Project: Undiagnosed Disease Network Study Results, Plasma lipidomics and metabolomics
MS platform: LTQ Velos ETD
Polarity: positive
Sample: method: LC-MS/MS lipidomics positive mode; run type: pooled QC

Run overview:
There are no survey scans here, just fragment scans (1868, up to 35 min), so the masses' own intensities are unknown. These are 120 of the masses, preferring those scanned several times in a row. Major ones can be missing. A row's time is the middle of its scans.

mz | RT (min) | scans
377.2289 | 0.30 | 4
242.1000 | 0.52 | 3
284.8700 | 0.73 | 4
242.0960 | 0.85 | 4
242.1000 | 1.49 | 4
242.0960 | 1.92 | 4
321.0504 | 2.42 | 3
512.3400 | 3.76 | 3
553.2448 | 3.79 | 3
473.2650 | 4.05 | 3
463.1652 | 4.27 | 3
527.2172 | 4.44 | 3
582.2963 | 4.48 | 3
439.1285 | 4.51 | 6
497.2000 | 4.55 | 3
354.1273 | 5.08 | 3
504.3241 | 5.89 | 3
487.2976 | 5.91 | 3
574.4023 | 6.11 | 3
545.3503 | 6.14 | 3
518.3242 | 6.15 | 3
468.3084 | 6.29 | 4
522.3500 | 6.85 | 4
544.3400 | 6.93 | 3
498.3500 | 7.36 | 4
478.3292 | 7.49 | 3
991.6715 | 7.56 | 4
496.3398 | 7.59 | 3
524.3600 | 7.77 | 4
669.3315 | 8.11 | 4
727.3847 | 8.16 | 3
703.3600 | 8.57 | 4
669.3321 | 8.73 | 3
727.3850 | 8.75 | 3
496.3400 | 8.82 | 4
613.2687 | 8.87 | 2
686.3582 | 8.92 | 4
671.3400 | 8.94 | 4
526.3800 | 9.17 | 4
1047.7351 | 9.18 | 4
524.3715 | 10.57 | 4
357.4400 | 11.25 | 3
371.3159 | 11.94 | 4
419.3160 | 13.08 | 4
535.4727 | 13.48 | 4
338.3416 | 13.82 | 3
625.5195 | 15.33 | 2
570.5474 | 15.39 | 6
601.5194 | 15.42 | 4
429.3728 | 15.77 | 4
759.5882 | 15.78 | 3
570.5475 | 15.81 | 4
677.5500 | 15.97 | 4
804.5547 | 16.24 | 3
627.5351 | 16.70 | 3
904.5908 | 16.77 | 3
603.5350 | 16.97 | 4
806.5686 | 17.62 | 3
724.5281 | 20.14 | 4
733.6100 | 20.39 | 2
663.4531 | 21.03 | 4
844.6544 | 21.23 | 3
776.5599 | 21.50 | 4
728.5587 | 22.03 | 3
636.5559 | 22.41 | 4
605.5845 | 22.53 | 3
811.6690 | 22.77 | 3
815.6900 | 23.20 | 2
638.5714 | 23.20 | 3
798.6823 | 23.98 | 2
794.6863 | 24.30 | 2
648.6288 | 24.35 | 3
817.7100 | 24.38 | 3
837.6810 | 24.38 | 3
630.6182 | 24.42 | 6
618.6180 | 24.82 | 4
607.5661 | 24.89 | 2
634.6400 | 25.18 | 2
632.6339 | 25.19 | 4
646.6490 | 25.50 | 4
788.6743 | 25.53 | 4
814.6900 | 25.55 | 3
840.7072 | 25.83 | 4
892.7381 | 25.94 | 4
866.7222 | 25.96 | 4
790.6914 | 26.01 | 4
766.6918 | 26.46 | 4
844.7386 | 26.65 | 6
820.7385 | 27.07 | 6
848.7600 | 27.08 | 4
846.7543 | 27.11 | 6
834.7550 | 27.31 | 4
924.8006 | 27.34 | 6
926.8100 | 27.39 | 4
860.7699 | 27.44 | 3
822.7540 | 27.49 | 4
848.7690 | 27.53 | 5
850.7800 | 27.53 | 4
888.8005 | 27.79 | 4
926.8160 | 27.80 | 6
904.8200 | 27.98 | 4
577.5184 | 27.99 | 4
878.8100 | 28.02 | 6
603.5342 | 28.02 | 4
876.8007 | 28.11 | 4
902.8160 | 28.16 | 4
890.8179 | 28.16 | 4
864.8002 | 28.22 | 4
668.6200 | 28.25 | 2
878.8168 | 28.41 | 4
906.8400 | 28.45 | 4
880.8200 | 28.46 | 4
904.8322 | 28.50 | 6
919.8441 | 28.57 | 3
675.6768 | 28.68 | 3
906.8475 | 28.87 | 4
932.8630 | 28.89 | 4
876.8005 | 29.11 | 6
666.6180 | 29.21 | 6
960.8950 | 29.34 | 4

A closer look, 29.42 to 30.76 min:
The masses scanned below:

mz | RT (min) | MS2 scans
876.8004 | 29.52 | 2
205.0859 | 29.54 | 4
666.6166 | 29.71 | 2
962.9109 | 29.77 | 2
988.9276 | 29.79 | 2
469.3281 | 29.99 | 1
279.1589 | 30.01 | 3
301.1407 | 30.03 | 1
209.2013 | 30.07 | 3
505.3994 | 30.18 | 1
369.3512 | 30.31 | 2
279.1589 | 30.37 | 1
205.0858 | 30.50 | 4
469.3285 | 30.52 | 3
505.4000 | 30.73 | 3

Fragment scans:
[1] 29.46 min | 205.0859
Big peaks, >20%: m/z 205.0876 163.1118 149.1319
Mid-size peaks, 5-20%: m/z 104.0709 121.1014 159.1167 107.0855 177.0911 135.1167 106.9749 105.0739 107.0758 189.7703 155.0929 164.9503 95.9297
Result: Tentative composition C12H13O3+. A better scan would help confirm this.

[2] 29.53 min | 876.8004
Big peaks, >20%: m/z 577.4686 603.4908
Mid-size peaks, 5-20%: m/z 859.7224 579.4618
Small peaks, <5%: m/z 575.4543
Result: Tentative composition C55H106NO6+.
Peak assignments:
579.4618 = C35H63O6+
577.4686 = C35H63NO5+•

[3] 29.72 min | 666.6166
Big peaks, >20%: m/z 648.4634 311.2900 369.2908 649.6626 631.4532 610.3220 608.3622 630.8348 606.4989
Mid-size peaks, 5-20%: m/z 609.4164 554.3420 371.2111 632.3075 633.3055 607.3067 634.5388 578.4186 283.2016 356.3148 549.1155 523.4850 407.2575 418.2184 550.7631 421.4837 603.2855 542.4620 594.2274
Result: Tentative composition C45H80NO2+. A better scan would help confirm this. Much of the strong signal is not assigned to this ion.

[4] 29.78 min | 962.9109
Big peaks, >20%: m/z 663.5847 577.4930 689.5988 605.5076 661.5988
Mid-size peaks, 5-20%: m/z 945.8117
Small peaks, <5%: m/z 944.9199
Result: Tentative composition C61H120NO6+. Much of the strong signal is not assigned to this ion.

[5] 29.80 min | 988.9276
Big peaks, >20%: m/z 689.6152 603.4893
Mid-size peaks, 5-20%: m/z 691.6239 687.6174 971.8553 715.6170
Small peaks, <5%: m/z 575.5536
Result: Ion formula C63H122NO6+; adduct and structure open. A better scan would help confirm this. Much of the strong signal is not assigned to this ion.

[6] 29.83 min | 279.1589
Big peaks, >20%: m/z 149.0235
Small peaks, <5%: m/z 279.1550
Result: C16H23O4+; most likely C16H22O4 as [M+H]+. No structure assigned. Likely class: Benzene and substituted derivatives.
Peak assignments:
149.0235 = C8H5O3+
Ranked candidates for C16H22O4 [M+H]+:
Dibutyl phthalate, CCCCOC(=O)c1ccccc1C(=O)OCCCC (27%)
Diisobutyl phthalate, CC(C)COC(=O)c1ccccc1C(=O)OCC(C)C (5%)
Octyl hydrogen phthalate, CCCCCCCCOC(=O)c1ccccc1C(=O)O (5%)
none of these (63%)

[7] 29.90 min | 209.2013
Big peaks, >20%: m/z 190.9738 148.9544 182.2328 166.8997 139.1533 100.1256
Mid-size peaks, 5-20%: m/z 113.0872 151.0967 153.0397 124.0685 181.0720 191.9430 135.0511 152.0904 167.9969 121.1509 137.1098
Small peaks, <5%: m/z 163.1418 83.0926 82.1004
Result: Ion formula C13H25N2+; adduct and structure open. A better scan would help confirm this. Much of the strong signal is not assigned to this ion.

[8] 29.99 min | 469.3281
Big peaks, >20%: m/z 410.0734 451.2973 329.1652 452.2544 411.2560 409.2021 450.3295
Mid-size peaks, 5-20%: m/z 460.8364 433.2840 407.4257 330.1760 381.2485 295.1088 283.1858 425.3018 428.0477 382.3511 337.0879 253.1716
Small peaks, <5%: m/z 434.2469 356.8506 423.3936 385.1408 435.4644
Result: Tentative composition C28H46NaO4+. Another ion of the same compound would help confirm this.

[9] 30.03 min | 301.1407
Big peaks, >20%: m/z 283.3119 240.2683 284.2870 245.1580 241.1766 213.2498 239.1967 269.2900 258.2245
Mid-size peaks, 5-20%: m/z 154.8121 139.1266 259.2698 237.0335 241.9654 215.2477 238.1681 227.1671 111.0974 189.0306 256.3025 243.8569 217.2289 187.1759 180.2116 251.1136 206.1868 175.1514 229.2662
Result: Tentative composition C16H22NaO4+. A better scan would help confirm this. Much of the strong signal is not assigned to this ion.

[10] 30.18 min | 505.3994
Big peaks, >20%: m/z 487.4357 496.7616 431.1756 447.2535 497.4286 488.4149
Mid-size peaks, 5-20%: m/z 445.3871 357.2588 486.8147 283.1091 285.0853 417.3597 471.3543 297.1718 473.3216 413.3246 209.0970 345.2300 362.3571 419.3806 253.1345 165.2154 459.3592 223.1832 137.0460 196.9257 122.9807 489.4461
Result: Tentative composition C30H53N2O4+. A better scan would help confirm this. Much of the strong signal is not assigned to this ion.

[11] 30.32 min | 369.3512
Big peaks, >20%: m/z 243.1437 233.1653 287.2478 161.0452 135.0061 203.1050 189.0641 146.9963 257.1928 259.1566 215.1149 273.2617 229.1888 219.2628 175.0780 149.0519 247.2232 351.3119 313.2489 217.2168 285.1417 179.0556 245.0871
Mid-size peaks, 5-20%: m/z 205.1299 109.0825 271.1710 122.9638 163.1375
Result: Ion formula C27H45+; adduct and structure open. A better scan would help confirm this. Much of the strong signal is not assigned to this ion.

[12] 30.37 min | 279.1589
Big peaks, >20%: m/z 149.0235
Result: C16H23O4+; most likely C16H22O4 as [M+H]+. No structure assigned.
Peak assignments:
149.0235 = C8H5O3+
Ranked candidates for C16H22O4 [M+H]+:
Dibutyl phthalate, CCCCOC(=O)c1ccccc1C(=O)OCCCC (27%)
Diisobutyl phthalate, CC(C)COC(=O)c1ccccc1C(=O)OCC(C)C (7%)
Octyl hydrogen phthalate, CCCCCCCCOC(=O)c1ccccc1C(=O)O (7%)
none of these (59%)

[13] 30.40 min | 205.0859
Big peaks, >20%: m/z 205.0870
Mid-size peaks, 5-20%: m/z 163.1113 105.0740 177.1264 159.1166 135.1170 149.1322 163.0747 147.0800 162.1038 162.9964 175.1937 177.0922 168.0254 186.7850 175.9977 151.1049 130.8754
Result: Tentative composition C12H13O3+. A better scan would help confirm this.

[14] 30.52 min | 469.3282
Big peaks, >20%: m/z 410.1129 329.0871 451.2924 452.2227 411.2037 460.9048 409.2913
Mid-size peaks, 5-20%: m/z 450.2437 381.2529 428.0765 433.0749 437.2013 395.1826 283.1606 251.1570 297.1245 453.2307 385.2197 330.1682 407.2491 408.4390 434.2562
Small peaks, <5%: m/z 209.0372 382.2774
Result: Tentative composition C28H46NaO4+. Another ion of the same compound would help confirm this.

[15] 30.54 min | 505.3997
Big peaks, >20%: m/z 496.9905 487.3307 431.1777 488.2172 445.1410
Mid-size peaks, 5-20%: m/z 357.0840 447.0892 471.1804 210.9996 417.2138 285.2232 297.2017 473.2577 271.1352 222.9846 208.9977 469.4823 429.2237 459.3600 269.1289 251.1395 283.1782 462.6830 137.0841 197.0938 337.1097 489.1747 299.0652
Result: Tentative composition C30H53N2O4+. A better scan would help confirm this. Much of the strong signal is not assigned to this ion.

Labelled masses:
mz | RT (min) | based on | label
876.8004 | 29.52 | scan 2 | tentatively C55H106NO6+
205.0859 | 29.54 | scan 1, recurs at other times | tentatively C12H13O3+ (perhaps background, or a peak's tail)
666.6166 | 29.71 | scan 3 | tentatively C45H80NO2+ (the spectrum may be mixed)
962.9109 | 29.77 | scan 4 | tentatively C61H120NO6+ (the spectrum may be mixed)
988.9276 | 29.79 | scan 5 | probably C63H122NO6+ (the spectrum may be mixed)
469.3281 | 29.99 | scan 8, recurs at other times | tentatively C28H46NaO4+ (perhaps background, or a peak's tail)
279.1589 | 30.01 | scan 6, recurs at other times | probably C16H22O4 [M+H]+ (perhaps background, or a peak's tail)
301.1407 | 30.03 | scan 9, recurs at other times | tentatively C16H22NaO4+ (the spectrum may be mixed) (perhaps background, or a peak's tail)
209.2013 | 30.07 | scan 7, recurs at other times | probably C13H25N2+ (the spectrum may be mixed) (perhaps background, or a peak's tail)
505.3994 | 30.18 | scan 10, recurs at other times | tentatively C30H53N2O4+ (the spectrum may be mixed) (perhaps background, or a peak's tail)
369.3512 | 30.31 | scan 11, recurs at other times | probably C27H45+ (the spectrum may be mixed) (perhaps background, or a peak's tail)
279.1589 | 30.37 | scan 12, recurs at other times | probably C16H22O4 [M+H]+ (perhaps background, or a peak's tail)
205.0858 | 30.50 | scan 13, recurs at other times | tentatively C12H13O3+ (perhaps background, or a peak's tail)
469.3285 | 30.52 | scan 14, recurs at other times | tentatively C28H46NaO4+ (perhaps background, or a peak's tail)
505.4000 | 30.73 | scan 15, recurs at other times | tentatively C30H53N2O4+ (the spectrum may be mixed) (perhaps background, or a peak's tail)